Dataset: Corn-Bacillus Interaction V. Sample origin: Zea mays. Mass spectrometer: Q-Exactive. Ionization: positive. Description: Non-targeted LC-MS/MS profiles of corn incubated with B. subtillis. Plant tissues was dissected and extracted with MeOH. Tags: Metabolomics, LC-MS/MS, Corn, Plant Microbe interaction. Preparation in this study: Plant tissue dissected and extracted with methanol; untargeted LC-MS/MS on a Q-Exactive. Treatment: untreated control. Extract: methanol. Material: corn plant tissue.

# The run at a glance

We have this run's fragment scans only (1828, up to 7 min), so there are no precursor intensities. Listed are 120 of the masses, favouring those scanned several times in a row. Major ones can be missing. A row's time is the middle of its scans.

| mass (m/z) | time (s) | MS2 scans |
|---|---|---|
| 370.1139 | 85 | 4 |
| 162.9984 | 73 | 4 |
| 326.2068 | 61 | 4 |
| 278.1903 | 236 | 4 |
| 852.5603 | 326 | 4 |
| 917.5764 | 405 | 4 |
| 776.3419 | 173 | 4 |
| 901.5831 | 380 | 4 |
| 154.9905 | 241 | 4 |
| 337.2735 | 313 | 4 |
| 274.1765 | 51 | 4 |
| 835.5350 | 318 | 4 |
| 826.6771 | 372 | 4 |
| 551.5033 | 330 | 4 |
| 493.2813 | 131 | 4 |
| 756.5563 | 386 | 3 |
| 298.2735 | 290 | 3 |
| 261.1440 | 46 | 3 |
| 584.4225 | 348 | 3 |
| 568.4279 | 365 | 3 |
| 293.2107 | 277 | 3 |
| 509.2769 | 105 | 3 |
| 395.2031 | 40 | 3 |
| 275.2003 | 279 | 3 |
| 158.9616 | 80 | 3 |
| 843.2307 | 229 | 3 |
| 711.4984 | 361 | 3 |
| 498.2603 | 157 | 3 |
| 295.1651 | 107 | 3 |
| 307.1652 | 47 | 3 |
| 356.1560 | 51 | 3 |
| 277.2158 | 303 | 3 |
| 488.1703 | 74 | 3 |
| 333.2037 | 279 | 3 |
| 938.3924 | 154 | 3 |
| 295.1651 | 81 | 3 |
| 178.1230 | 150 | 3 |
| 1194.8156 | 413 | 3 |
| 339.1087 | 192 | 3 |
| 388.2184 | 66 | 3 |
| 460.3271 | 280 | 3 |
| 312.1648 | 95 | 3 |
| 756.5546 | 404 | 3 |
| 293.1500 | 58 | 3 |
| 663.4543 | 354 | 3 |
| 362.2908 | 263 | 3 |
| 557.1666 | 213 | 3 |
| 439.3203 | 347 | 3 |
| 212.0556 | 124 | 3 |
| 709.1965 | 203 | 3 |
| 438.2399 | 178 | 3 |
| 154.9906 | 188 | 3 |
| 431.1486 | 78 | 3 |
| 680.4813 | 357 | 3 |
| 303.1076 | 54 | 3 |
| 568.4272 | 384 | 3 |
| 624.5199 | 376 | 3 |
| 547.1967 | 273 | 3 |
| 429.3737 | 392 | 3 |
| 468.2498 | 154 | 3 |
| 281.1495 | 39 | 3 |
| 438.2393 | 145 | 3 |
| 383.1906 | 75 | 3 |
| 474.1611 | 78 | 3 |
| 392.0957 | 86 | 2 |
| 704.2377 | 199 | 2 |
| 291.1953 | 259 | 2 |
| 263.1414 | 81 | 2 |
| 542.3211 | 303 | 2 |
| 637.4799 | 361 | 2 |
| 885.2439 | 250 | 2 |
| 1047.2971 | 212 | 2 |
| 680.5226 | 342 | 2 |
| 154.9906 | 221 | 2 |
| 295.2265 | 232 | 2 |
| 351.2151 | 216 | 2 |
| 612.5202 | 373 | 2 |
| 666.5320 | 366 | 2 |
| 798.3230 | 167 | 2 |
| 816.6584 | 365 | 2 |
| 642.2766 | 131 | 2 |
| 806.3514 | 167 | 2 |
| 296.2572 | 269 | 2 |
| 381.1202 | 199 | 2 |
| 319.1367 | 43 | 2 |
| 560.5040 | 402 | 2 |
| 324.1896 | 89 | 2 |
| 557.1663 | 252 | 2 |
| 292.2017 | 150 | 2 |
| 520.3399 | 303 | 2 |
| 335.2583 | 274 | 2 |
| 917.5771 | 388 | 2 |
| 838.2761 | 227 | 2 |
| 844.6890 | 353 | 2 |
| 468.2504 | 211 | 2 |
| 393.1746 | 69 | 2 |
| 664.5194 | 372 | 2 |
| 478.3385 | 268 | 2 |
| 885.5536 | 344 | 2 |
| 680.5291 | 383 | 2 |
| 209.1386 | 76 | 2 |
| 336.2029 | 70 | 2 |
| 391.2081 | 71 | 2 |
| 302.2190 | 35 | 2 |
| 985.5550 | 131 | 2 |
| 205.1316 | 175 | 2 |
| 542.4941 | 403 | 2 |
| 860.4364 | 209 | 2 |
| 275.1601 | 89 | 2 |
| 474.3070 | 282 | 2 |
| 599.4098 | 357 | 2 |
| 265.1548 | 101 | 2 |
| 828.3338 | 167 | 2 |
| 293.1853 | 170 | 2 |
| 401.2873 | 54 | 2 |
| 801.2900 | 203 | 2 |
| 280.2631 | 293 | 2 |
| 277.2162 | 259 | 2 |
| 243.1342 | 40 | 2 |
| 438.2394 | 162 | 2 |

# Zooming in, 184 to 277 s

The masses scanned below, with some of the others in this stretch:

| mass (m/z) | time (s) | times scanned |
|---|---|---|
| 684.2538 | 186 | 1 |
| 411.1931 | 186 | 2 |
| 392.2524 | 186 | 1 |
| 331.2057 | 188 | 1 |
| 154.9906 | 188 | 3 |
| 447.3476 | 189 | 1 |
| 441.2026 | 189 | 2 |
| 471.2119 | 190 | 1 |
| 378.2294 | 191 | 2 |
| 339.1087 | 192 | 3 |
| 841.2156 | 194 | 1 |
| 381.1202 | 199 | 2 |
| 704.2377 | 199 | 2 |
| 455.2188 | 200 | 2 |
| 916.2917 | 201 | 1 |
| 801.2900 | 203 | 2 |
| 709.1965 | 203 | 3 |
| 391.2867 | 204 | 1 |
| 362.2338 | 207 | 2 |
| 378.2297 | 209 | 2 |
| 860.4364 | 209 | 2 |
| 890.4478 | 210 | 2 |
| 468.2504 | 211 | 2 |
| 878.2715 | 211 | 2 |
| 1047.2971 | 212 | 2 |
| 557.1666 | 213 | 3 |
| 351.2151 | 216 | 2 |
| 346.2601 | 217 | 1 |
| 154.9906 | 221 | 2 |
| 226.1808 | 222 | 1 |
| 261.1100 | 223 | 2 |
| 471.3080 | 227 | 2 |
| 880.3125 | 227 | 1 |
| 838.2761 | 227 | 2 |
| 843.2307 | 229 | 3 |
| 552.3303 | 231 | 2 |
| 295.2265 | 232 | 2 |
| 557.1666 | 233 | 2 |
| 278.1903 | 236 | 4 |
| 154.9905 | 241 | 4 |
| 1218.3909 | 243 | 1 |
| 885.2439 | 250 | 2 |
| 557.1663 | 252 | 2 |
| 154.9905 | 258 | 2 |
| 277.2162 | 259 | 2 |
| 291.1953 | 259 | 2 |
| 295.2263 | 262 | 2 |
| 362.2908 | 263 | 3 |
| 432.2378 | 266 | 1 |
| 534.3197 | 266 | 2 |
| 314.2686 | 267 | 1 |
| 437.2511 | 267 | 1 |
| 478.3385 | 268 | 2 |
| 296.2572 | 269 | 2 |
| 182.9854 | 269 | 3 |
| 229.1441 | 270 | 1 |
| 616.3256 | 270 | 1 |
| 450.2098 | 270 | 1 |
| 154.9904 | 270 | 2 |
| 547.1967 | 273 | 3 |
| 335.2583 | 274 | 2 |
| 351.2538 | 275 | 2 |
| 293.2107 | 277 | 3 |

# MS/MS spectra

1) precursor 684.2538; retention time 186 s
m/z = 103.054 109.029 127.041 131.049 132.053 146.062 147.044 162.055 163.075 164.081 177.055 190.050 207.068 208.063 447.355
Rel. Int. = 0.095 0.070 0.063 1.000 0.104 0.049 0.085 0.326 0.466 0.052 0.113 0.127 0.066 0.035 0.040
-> By mass alone: 109.029 C6H5O2+, 103.054 C8H7+.

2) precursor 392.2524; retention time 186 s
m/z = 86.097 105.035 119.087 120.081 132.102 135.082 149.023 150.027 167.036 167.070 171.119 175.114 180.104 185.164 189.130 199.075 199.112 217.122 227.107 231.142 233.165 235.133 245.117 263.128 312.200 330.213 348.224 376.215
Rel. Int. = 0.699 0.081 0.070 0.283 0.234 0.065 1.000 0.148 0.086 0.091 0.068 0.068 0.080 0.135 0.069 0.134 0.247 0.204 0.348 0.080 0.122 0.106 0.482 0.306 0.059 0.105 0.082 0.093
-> C21H34N3O4+; most likely C21H33N3O4 as [M+H]+. No structure assigned. Likely class: Polypeptides.
Chance of each structure for C21H33N3O4 [M+H]+: 0.11 COC(=O)C(Cc1ccccc1)NC(=O)C(NC(=O)C(N)CC(C)C)C(C)C (in silico) | 0.89 not listed
Peak assignments: 86.097 = C5H12N+ | 105.035 = C7H5O+ | 120.081 = C8H10N+ | 132.102 = C6H14NO2+ | 149.023 = C8H5O3+ | 167.070 = C9H11O3+ | 185.164 = C10H21N2O+ | 199.075 = C13H11O2+ | 199.112 = C14H15O+ | 217.122 = C14H17O2+ | 233.165 = C14H21N2O+ | 235.133 = C14H19O3+ | 245.117 = C15H17O3+ | 263.128 = C15H19O4+

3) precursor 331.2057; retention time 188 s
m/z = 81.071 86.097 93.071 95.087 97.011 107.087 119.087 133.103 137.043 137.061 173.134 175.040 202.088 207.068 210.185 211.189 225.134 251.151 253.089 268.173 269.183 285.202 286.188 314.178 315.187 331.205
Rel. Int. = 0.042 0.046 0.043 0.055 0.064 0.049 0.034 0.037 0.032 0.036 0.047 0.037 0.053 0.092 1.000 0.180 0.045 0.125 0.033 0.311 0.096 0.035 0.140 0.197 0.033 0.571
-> The ion is C16H31N2O3S+. Likely class: Carboxylic acids and derivatives.
Peak assignments: 81.071 = C6H9+ | 86.097 = C5H12N+ | 93.071 = C7H9+ | 95.087 = C7H11+ | 97.011 = C5H5S+ | 210.185 = C13H24NO+ | 268.173 = C15H26NOS+ | 314.178 = C16H28NO3S+ | 331.205 = precursor

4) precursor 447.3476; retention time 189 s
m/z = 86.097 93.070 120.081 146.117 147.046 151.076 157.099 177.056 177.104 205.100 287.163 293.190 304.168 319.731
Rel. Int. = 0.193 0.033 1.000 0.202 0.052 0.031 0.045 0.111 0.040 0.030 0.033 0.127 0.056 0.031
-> By mass alone: 120.081 C8H10N+, 86.097 C5H12N+. Commonly read as 120.081 (phenylalanine immonium), 86.097 (leucine or isoleucine immonium), though other structures fit.

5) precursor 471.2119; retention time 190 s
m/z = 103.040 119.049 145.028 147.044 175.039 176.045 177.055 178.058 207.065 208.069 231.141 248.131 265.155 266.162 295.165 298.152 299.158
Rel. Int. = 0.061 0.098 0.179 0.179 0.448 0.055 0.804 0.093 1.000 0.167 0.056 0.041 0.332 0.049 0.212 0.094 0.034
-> C25H31N2O7+; most likely C25H30N2O7 as [M+H]+. No structure assigned.
Chance of each structure for C25H30N2O7 [M+H]+: 0.16 COc1cc(C=CC(=O)NCCCCNC(=O)C=Cc2cc(OC)c(O)c(OC)c2)ccc1O (in silico) | 0.03 COc1cc(C=CC(=O)N(CCCCN)C(=O)C=Cc2cc(OC)c(O)c(OC)c2)ccc1O (in silico) | 0.81 not listed
Peak assignments: 103.040 = C4H7O3+ | 119.049 = C8H7O+ | 145.028 = C9H5O2+ | 147.044 = C9H7O2+ | 175.039 = C10H7O3+ | 177.055 = C10H9O3+ | 207.065 = C11H11O4+ | 265.155 = C14H21N2O3+ | 295.165 = C15H23N2O4+

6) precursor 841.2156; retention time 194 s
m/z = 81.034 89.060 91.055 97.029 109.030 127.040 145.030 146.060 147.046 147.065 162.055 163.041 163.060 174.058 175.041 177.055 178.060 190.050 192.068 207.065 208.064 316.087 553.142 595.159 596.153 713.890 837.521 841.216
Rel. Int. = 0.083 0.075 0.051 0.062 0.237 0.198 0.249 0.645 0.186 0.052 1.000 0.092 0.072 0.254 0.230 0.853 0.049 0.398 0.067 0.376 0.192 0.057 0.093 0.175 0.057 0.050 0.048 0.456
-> By mass alone: 97.029 C5H5O2+, 91.055 C7H7+, 89.060 C4H9O2+, 81.034 C5H5O+.

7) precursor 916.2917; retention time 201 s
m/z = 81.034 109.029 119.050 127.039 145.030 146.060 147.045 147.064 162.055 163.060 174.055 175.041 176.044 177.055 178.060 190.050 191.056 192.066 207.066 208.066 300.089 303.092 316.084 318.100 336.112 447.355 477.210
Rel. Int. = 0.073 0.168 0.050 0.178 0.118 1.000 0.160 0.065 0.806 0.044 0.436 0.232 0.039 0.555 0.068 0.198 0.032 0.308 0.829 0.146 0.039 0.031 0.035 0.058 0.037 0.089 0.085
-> By mass alone: 127.039 C6H7O3+, 109.029 C6H5O2+, 81.034 C5H5O+.

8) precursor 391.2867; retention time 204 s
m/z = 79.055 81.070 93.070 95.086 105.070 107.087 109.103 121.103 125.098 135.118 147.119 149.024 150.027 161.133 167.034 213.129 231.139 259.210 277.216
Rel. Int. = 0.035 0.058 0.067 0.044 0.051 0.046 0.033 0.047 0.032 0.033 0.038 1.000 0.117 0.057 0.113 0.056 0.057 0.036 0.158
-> Tentative composition C24H39O4+. Likely class: Benzene and substituted derivatives.
Peak assignments: 81.070 = C6H9+ | 93.070 = C7H9+ | 95.086 = C7H11+ | 105.070 = C8H9+ | 149.024 = C8H5O3+ | 161.133 = C12H17+ | 167.034 = C8H7O4+ | 231.139 = C15H19O2+ | 277.216 = C18H29O2+

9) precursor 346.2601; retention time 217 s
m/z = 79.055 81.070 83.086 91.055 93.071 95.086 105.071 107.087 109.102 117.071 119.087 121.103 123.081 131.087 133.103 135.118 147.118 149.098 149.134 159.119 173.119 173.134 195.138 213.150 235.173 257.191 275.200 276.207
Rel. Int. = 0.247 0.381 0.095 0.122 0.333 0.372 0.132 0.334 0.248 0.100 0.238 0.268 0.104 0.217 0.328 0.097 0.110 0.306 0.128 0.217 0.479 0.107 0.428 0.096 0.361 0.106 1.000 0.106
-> By mass alone: 135.118 C10H15+, 123.081 C8H11O+, 105.071 C8H9+, 95.086 C7H11+, 93.071 C7H9+, 91.055 C7H7+, 83.086 C6H11+, 81.070 C6H9+, 79.055 C6H7+. Candidate ion formulas, none certain: C18H36NO5+, score 0.26.

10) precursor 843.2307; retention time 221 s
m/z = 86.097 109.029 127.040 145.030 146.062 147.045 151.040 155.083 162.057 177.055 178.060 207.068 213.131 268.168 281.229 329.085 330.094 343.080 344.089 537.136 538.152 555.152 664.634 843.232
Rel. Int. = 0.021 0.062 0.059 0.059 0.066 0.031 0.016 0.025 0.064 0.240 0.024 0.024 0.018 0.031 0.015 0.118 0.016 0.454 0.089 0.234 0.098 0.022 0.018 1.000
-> C38H44NaO20+; most likely C38H44O20 as [M+Na]+. No structure assigned. Likely class: Carboxylic acids and derivatives.
Chance of each structure for C38H44O20 [M+Na]+: 0.24 Smiglaside C (Not validated), COc1cc(C=CC(=O)OCC2OC(CO)(OC3OC(COC(C)=O)C(OC(C)=O)C(O)C3OC(C)=O)C(OC(=O)C=Cc3ccc(O)c(OC)c3)C2O)ccc1O | 0.76 not listed
Peak assignments: 109.029 = C6H5O2+ | 127.040 = C6H7O3+ | 177.055 = C10H9O3+ | 537.136 = C26H26NaO11+ | 843.232 = precursor

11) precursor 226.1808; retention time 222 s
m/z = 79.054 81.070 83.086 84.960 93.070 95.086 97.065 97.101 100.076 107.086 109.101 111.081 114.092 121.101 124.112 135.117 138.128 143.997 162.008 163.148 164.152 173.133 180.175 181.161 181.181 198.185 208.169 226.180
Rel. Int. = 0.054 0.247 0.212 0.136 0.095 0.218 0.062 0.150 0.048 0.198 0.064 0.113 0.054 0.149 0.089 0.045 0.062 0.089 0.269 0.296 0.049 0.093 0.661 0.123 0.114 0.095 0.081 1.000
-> The ion is C13H24NO2+.
Chance of each structure: 0.07 13-amino-13-oxotridecanoic acid, NC(=O)CCCCCCCCCCCC(=O)O as [M+H-H2O]+ (in silico) | 0.04 12-cyanododecanoic acid, N#CCCCCCCCCCCCC(=O)O as [M+H]+ | 0.89 not listed
Peak assignments: 79.054 = C6H7+ | 81.070 = C6H9+ | 83.086 = C6H11+ | 93.070 = C7H9+ | 95.086 = C7H11+ | 97.065 = C6H9O+ | 97.101 = C7H13+ | 100.076 = C5H10NO+ | 107.086 = C8H11+ | 109.101 = C8H13+ | 111.081 = C7H11O+ | 114.092 = C6H12NO+ | 121.101 = C9H13+ | 124.112 = C8H14N+ | 135.117 = C10H15+ | 138.128 = C9H16N+ | 163.148 = C12H19+ | 173.133 = C13H17+ | 180.175 = C12H22N+ | 198.185 = C12H24NO+ | 208.169 = C13H22NO+ | 226.180 = precursor

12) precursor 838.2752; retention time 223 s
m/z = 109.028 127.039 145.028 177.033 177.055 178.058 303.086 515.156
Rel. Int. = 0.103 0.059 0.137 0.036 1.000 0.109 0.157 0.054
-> Appears at about the same time as scan 10, and the two masses fit one molecule, C38H44O20, as [M+Na]+ there and [M+NH4]+ here. [M+NH4]+ of C38H44O20: Smiglaside C (Not validated), COc1cc(C=CC(=O)OCC2OC(CO)(OC3OC(COC(C)=O)C(OC(C)=O)C(O)C3OC(C)=O)C(OC(=O)C=Cc3ccc(O)c(OC)c3)C2O)ccc1O, or an isomer much like it. Likely class: Carboxylic acids and derivatives.
Chance of each structure for C38H44O20 [M+NH4]+: 0.35 Smiglaside C (Not validated), COc1cc(C=CC(=O)OCC2OC(CO)(OC3OC(COC(C)=O)C(OC(C)=O)C(O)C3OC(C)=O)C(OC(=O)C=Cc3ccc(O)c(OC)c3)C2O)ccc1O | 0.03 COc1cc(C=CC(=O)OCC2OC(COC(C)=O)(OC3OC(COC(C)=O)C(O)C(O)C3O)C(OC(=O)C=Cc3ccc(O)c(OC)c3)C2OC(C)=O)ccc1O | 0.62 not listed
Peak assignments: 109.028 = C6H5O2+ | 127.039 = C6H7O3+ | 145.028 = C9H5O2+ | 177.055 = C10H9O3+ | 303.086 = C16H15O6+ | 515.156 = C26H27O11+

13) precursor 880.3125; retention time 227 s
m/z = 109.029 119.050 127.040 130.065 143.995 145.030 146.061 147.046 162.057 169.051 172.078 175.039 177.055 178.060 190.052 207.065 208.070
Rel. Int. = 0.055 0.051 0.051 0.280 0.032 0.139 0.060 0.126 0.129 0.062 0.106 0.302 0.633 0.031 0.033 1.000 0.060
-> By mass alone: 130.065 C9H8N+, 109.029 C6H5O2+. Commonly read as 130.065 (indole methylene), though other structures fit.

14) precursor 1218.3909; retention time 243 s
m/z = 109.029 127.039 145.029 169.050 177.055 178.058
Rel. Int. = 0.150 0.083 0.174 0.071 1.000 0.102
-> By mass alone: 127.039 C6H7O3+, 109.029 C6H5O2+.

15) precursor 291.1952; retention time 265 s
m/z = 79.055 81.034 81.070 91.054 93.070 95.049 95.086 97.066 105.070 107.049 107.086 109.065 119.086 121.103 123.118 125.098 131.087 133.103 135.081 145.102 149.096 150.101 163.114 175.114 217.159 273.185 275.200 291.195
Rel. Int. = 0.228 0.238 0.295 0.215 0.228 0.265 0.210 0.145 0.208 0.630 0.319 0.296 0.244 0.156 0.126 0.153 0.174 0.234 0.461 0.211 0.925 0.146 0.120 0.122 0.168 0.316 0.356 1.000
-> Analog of FA 18:4;O; mass difference -2.0157, -H2. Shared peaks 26, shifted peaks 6. So [M+H]+ of C18H26O3. The link is tentative.
Peak assignments: 79.055 = C6H7+ | 81.034 = C5H5O+ | 81.070 = C6H9+ | 91.054 = C7H7+ | 93.070 = C7H9+ | 95.049 = C6H7O+ | 95.086 = C7H11+ | 97.066 = C6H9O+ | 105.070 = C8H9+ | 107.049 = C7H7O+ | 107.086 = C8H11+ | 109.065 = C7H9O+ | 119.086 = C9H11+ | 135.081 = C9H11O+ | 145.102 = C11H13+ | 149.096 = C10H13O+ | 273.185 = C18H25O2+ | 291.195 = precursor

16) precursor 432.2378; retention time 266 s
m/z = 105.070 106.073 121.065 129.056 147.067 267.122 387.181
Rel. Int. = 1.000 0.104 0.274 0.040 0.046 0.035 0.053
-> C24H34NO6+; most likely C24H30O6 as [M+NH4]+. No structure assigned.
Peak assignments: 105.070 = C8H9+ | 121.065 = C8H9O+ | 387.181 = C22H27O6+

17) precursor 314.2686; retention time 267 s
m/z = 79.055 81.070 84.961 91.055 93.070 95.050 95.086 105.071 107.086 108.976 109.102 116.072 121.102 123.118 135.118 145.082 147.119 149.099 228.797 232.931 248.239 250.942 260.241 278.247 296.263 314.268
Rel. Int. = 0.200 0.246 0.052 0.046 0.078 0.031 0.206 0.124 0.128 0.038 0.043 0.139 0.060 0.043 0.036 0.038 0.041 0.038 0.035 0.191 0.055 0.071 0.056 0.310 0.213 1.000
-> The ion is C18H36NO3+.
Peak assignments: 79.055 = C6H7+ | 81.070 = C6H9+ | 91.055 = C7H7+ | 93.070 = C7H9+ | 95.086 = C7H11+ | 105.071 = C8H9+ | 107.086 = C8H11+ | 109.102 = C8H13+ | 116.072 = C5H10NO2+ | 121.102 = C9H13+ | 248.239 = C17H30N+ | 278.247 = C18H32NO+ | 314.268 = precursor

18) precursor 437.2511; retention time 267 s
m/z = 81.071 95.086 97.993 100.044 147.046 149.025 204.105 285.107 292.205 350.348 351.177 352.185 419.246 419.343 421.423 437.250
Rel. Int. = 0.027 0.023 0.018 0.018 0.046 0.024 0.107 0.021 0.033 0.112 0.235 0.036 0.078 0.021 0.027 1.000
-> By mass alone: 95.086 C7H11+, 81.071 C6H9+.

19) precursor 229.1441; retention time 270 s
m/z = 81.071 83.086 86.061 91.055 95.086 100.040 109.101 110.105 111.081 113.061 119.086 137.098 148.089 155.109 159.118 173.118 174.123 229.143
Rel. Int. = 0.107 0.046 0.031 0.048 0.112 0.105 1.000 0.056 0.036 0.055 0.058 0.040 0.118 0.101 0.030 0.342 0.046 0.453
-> C12H21O4+; most likely C12H20O4 as [M+H]+. No structure assigned.
Peak assignments: 81.071 = C6H9+ | 83.086 = C6H11+ | 91.055 = C7H7+ | 95.086 = C7H11+ | 109.101 = C8H13+ | 113.061 = C6H9O2+ | 119.086 = C9H11+ | 148.089 = C10H12O+• | 173.118 = C9H17O3+ | 229.143 = precursor

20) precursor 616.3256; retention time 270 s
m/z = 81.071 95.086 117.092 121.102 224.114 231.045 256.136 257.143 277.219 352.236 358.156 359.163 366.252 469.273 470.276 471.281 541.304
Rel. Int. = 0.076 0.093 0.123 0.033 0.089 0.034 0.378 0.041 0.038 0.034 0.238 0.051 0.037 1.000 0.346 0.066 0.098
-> By mass alone: 95.086 C7H11+, 81.071 C6H9+.

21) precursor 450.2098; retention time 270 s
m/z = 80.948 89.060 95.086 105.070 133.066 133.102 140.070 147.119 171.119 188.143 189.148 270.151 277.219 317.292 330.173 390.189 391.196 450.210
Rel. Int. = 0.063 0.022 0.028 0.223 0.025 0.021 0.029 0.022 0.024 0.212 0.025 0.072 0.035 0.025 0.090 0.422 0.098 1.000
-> Precursor loses C2H4O2 to 390.189. By mass alone: 105.070 C8H9+, 95.086 C7H11+, 89.060 C4H9O2+.

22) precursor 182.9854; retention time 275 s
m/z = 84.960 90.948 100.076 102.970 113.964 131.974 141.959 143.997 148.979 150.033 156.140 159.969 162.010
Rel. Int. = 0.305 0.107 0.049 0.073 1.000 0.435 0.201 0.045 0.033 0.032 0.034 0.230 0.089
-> Likely inorganic or metal-containing ion.

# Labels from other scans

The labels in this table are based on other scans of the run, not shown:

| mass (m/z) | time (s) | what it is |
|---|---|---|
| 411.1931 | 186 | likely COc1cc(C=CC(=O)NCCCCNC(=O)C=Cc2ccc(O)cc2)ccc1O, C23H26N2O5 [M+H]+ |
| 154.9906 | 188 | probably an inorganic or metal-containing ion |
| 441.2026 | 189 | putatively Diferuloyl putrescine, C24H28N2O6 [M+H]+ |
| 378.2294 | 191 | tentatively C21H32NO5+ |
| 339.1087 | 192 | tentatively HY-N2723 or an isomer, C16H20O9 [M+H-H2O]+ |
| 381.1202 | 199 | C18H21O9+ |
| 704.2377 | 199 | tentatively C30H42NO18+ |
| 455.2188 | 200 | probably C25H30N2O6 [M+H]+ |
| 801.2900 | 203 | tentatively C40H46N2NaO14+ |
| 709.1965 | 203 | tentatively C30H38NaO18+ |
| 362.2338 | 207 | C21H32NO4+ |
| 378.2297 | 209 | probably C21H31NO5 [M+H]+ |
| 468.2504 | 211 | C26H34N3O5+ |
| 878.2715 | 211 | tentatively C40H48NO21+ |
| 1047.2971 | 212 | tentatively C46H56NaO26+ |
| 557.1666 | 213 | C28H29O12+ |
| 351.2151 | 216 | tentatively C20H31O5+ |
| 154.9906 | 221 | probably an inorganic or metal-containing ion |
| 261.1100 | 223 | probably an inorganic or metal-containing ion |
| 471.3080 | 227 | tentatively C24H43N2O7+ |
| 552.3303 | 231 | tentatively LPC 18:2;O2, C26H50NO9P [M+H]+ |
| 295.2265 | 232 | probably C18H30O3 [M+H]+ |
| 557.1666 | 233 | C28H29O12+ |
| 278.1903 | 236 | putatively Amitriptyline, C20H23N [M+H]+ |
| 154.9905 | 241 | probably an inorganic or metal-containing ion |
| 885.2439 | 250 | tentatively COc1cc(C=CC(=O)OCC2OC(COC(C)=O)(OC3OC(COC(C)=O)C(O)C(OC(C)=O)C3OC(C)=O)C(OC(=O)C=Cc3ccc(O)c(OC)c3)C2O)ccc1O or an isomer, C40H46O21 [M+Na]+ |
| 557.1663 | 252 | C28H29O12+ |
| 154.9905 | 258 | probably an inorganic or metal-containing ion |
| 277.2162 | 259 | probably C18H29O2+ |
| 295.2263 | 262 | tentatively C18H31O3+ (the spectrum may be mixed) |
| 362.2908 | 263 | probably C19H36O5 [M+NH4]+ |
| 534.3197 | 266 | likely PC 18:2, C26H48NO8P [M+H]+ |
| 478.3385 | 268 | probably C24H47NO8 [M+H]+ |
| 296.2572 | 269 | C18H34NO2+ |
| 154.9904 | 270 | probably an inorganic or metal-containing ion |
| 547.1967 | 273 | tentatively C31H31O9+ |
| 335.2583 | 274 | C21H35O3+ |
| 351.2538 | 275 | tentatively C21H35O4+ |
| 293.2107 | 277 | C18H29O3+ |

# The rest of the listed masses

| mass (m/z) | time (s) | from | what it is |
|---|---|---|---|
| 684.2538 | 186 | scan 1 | unknown |
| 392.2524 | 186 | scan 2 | probably C21H33N3O4 [M+H]+ |
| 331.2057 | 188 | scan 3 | C16H31N2O3S+ |
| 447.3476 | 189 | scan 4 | unknown |
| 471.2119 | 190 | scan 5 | probably C25H30N2O7 [M+H]+ |
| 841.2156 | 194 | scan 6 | unknown |
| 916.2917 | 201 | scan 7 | unknown |
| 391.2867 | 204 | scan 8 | tentatively C24H39O4+ |
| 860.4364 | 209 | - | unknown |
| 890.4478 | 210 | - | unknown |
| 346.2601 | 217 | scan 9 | unknown |
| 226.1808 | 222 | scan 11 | C13H24NO2+ |
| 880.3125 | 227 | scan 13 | unknown |
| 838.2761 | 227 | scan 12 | Smiglaside C (Not validated) or an isomer, C38H44O20 [M+NH4]+ |
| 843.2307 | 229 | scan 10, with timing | probably [M+Na]+ of the molecule that gives 838.2761 (Smiglaside C (Not validated) or an isomer) |
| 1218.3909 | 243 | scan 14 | unknown |
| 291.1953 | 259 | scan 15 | probably C18H26O3 [M+H]+ |
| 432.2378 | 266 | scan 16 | probably C24H30O6 [M+NH4]+ |
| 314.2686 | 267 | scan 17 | C18H36NO3+ |
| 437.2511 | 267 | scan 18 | unknown |
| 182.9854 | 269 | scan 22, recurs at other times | probably an inorganic or metal-containing ion (perhaps background, or a peak's tail) |
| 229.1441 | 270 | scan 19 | probably C12H20O4 [M+H]+ |
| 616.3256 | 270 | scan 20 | unknown |
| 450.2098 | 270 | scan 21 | unknown |

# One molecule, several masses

- At 227 s, 2 masses probably come from one molecule, Smiglaside C (Not validated) or an isomer (C38H44O20): 838.2761 [M+NH4]+ and 843.2307 [M+Na]+.